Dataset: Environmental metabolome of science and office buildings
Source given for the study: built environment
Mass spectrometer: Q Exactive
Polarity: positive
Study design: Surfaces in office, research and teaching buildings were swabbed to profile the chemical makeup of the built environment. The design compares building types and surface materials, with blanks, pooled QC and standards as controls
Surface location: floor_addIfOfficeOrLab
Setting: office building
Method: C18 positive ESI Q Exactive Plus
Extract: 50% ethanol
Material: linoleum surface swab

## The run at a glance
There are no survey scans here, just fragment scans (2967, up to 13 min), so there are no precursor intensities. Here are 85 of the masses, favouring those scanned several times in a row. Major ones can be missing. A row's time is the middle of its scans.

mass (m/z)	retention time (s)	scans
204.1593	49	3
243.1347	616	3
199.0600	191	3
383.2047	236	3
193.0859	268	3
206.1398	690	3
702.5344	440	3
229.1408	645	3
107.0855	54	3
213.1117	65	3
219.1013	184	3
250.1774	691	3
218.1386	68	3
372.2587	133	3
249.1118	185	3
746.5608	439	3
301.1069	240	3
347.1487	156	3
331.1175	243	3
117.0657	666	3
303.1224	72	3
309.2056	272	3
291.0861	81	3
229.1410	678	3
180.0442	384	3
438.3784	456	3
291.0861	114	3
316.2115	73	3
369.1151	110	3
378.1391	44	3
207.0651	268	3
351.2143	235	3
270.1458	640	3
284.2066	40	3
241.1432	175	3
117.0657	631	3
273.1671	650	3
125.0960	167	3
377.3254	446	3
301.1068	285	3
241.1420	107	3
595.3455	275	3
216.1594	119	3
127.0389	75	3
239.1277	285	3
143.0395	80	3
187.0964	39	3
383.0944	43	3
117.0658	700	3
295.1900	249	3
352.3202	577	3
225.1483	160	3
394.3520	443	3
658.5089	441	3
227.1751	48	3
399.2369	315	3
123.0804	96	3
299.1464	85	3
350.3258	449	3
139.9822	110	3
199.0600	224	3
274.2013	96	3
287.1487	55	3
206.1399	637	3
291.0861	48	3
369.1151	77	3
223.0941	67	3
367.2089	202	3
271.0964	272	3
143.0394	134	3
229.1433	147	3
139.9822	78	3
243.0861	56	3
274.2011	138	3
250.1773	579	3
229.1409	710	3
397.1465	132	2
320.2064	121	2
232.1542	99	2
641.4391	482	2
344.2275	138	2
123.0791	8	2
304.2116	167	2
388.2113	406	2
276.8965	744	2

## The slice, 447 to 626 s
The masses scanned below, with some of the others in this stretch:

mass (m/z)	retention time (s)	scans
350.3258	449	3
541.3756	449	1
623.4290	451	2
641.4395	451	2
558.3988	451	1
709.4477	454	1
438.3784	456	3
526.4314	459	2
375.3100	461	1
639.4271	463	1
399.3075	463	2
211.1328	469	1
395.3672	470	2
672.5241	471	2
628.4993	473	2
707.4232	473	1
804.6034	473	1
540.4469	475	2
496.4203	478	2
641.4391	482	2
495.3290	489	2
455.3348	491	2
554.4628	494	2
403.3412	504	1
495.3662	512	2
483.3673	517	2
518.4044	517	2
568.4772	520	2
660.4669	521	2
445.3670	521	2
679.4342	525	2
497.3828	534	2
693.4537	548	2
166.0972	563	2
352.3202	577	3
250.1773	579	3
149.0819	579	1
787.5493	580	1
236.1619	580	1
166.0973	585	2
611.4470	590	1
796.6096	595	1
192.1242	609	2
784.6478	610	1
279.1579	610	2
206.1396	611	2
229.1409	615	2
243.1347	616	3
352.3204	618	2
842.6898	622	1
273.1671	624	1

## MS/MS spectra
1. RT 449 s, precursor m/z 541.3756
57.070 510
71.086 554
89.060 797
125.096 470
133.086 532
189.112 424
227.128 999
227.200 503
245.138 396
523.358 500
Low-mass fragments fit 133.086 C6H13O3+, 89.060 C4H9O2+, 71.086 C5H11+, 57.070 C4H9+. Commonly read as 133.086 (polyethylene glycol unit), 89.060 (polyethylene glycol unit), though other structures fit. No formula scored well. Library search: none.

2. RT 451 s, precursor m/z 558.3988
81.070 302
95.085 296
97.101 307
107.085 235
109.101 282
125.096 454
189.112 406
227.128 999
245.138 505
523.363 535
Tentative composition C30H56NO8+.
Peaks:
81.070 = C6H9+
95.085 = C7H11+
97.101 = C7H13+
107.085 = C8H11+
109.101 = C8H13+
189.112 = C9H17O4+
227.128 = C12H19O4+
245.138 = C12H21O5+
523.363 = C30H51O7+ (H2O + NH3 lost)

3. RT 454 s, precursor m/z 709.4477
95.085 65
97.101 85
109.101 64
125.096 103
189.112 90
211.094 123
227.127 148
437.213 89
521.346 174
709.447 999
Tentative composition C37H66NaO11+.
Peaks:
95.085 = C7H11+
97.101 = C7H13+
109.101 = C8H13+
189.112 = C9H17O4+
211.094 = C9H16NaO4+
227.127 = C12H19O4+
437.213 = C21H34NaO8+
709.447 = C37H66NaO11+ (precursor)

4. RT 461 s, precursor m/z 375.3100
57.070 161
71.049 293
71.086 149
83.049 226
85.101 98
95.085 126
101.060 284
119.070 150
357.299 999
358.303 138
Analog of MG 18:0; mass difference +15.9949, +O. Ion C21H43O5+, neutral C21H42O5. The scaffold is a hypothesis.
Peaks:
57.070 = C4H9+
71.049 = C4H7O+
71.086 = C5H11+
83.049 = C5H7O+
85.101 = C6H13+
95.085 = C7H11+
101.060 = C5H9O2+
119.070 = C5H11O3+
357.299 = C21H41O4+ (H2O lost)

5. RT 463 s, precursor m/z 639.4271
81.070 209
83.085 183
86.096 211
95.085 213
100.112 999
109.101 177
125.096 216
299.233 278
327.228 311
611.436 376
Low-mass fragments fit 109.101 C8H13+, 100.112 C6H14N+, 95.085 C7H11+, 86.096 C5H12N+, 83.085 C6H11+, 81.070 C6H9+. Commonly read as 86.096 (leucine or isoleucine immonium), though other structures fit. No formula scored well. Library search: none.

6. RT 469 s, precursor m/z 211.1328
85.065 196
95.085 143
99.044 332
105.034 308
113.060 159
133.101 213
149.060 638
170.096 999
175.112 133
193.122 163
Ion C12H19O3+, likely [M+H]+ of C12H18O3; structure open.
Peaks:
85.065 = C5H9O+ (C7H10O2 lost)
95.085 = C7H11+ (C5H8O3 lost)
99.044 = C5H7O2+ (C7H12O lost)
105.034 = C7H5O+
113.060 = C6H9O2+ (C6H10O lost)
133.101 = C10H13+ (C2H6O3 lost)
149.060 = C9H9O2+
175.112 = C12H15O+ (2 H2O lost)
193.122 = C12H17O2+ (H2O lost)

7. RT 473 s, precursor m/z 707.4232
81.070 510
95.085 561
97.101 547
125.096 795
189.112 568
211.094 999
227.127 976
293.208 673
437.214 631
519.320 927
Low-mass fragments fit 97.101 C7H13+, 95.085 C7H11+, 81.070 C6H9+. No formula scored well. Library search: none.

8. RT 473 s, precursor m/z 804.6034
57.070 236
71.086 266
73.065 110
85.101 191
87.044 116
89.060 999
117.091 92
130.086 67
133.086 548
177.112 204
[M+NH4]+ of C40H82O14; a weak lead is CCCCCCCCCCCCCCOCCOCCOCCOCCOCCOCCOCCOCCOCCOCCOCCOCCOCCO or something close to it. Class: Organooxygen compounds.
Peaks:
57.070 = C4H9+
71.086 = C5H11+
73.065 = C4H9O+
85.101 = C6H13+
87.044 = C4H7O2+
89.060 = C4H9O2+
117.091 = C6H13O2+
133.086 = C6H13O3+
177.112 = C8H17O4+

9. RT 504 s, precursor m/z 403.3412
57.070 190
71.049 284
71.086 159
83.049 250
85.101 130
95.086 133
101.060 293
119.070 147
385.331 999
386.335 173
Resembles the [M+H]+ spectrum of MG 18:0 (m/z 359.3156); the precursor differs by +C2H4O. Formula C23H46O5, [M+H]+. Treat the relationship as a lead only.
Peaks:
57.070 = C4H9+
71.086 = C5H11+
85.101 = C6H13+
95.086 = C7H11+
101.060 = C5H9O2+
119.070 = C5H11O3+
385.331 = C23H45O4+ (H2O lost)

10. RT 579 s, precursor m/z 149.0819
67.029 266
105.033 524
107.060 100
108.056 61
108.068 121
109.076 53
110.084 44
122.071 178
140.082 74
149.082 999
Ion C7H9N4+, likely [M+H]+ of C7H8N4; structure open.
Peaks:
67.029 = C3H3N2+ (C4H6N2 lost)
107.060 = C6H7N2+ (CH2N2 lost)
108.056 = C5H6N3+ (C2H3N lost)
108.068 = C6H8N2+•
109.076 = C6H9N2+ (CN2 lost)
122.071 = C6H8N3+ (HCN lost)
149.082 = C7H9N4+ (precursor)
Structure candidates for C7H8N4 [M+H]+, most likely first:
9% (4,6-Dimethylpyrimidin-2-yl)cyanamide, Cc1cc(C)nc(NC#N)n1
9% (2,6-dimethylpyrimidin-4-yl)cyanamide, Cc1cc(NC#N)nc(C)n1
6% 5,7-dimethyl-[1,2,4]triazolo[1,5-a]pyrimidine, Cc1cc(C)n2ncnc2n1
76% other

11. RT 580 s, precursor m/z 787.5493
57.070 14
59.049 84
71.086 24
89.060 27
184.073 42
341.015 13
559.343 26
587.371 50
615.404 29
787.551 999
Low-mass fragments fit 89.060 C4H9O2+, 71.086 C5H11+, 59.049 C3H7O+, 57.070 C4H9+. Commonly read as 89.060 (polyethylene glycol unit), though other structures fit. No formula scored well. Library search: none.

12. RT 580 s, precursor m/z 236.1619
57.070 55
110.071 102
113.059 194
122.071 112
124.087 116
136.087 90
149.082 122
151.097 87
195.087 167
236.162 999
Tentative composition C10H18N7+. This ion alone may not settle the call.
Peaks:
57.070 = C4H9+ (C6H9N7 lost)
110.071 = C5H8N3+ (C5H10N4 lost)
122.071 = C6H8N3+ (C4H10N4 lost)
124.087 = C6H10N3+ (C4H8N4 lost)
136.087 = C7H10N3+ (C3H8N4 lost)
149.082 = C7H9N4+ (C3H9N3 lost)
151.097 = C7H11N4+ (C3H7N3 lost)
236.162 = C10H18N7+ (precursor)

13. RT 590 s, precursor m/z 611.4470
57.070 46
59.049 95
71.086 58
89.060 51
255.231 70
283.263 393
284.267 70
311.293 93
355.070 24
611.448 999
Low-mass fragments fit 89.060 C4H9O2+, 71.086 C5H11+, 59.049 C3H7O+, 57.070 C4H9+. No formula scored well. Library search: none.

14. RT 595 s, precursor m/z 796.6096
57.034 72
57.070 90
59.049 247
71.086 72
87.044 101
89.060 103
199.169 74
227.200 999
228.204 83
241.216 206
Low-mass fragments fit 89.060 C4H9O2+, 87.044 C4H7O2+, 71.086 C5H11+, 59.049 C3H7O+, 57.070 C4H9+, 57.034 C3H5O+. No formula scored well. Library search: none.

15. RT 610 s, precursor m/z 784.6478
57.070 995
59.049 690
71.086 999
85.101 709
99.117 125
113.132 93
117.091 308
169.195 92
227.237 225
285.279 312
Tentative composition C42H90NO11+.
Peaks:
57.070 = C4H9+
59.049 = C3H7O+
71.086 = C5H11+
85.101 = C6H13+
99.117 = C7H15+
113.132 = C8H17+
117.091 = C6H13O2+
169.195 = C12H25+
227.237 = C15H31O+
285.279 = C18H37O2+
Structure candidates for C42H86O11 [M+NH4]+, most likely first:
10% CCCCCCCCCCCCOCC(C)OCC(C)OCC(C)OCC(C)OCC(C)OCC(C)OCC(C)OCC(C)OCC(C)OCC(C)O (in silico)
90% other

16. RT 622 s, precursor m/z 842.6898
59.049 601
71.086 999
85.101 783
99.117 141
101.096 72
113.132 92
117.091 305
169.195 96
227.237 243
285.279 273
Low-mass fragments fit 169.195 C12H25+, 117.091 C6H13O2+, 113.132 C8H17+, 101.096 C6H13O+, 99.117 C7H15+, 85.101 C6H13+, 71.086 C5H11+, 59.049 C3H7O+. No formula scored well. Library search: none.

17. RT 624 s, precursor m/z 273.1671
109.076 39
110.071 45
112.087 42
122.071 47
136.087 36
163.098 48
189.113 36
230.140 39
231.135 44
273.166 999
Low-mass fragments fit 163.098 C8H11N4+, 136.087 C7H10N3+, 122.071 C6H8N3+, 112.087 C5H10N3+, 110.071 C5H8N3+, 109.076 C6H9N2+. Commonly read as 110.071 (histidine immonium), though other structures fit. No formula scored well. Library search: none.

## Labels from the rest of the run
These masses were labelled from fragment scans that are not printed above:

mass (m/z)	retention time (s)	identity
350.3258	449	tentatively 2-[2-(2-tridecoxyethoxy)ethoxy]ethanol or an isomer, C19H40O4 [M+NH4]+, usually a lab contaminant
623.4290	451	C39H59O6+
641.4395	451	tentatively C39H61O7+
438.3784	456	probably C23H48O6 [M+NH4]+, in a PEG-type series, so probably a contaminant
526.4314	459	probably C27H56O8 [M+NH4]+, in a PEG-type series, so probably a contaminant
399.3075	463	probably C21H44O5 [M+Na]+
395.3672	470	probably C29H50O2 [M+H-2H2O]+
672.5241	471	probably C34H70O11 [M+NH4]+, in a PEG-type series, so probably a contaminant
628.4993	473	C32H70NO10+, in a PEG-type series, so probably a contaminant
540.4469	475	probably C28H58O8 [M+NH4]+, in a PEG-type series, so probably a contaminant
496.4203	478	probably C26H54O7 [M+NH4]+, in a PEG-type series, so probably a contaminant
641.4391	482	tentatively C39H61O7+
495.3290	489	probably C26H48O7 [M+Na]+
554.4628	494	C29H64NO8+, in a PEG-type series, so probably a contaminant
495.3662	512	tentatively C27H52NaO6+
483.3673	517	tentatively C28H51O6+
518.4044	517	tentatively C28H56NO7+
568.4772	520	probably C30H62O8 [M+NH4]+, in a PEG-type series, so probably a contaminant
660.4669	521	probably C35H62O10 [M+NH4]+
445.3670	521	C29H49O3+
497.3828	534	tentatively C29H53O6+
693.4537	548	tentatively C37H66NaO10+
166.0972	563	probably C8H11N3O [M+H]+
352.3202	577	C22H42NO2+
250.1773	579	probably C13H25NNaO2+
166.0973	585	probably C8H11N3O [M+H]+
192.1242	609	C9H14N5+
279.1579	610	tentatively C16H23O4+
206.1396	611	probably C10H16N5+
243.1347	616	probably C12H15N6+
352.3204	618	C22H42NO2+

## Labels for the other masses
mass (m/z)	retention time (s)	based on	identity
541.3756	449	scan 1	unknown
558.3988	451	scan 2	tentatively C30H56NO8+
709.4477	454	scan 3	tentatively C37H66NaO11+
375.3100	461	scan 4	C21H43O5+
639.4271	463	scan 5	unknown
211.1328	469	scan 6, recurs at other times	probably C12H18O3 [M+H]+ (perhaps background, or a peak's tail)
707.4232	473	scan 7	unknown
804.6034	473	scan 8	tentatively CCCCCCCCCCCCCCOCCOCCOCCOCCOCCOCCOCCOCCOCCOCCOCCOCCOCCO or an isomer, C40H82O14 [M+NH4]+, usually a lab contaminant
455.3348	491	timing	probably [M+H-H2O]+ of the molecule that gives 495.3290 (C26H48O7)
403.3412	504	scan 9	probably C23H46O5 [M+H]+
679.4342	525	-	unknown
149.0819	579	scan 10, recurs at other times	probably C7H8N4 [M+H]+ (perhaps background, or a peak's tail)
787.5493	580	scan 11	unknown
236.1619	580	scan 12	tentatively C10H18N7+
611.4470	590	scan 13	unknown
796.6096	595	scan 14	unknown
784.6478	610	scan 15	tentatively C42H90NO11+
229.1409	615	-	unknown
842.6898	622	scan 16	unknown
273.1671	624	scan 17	unknown

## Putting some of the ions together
- At 489 s, 2 masses probably come from one molecule, C26H48O7: 495.3290 [M+Na]+ and 455.3348 [M+H-H2O]+.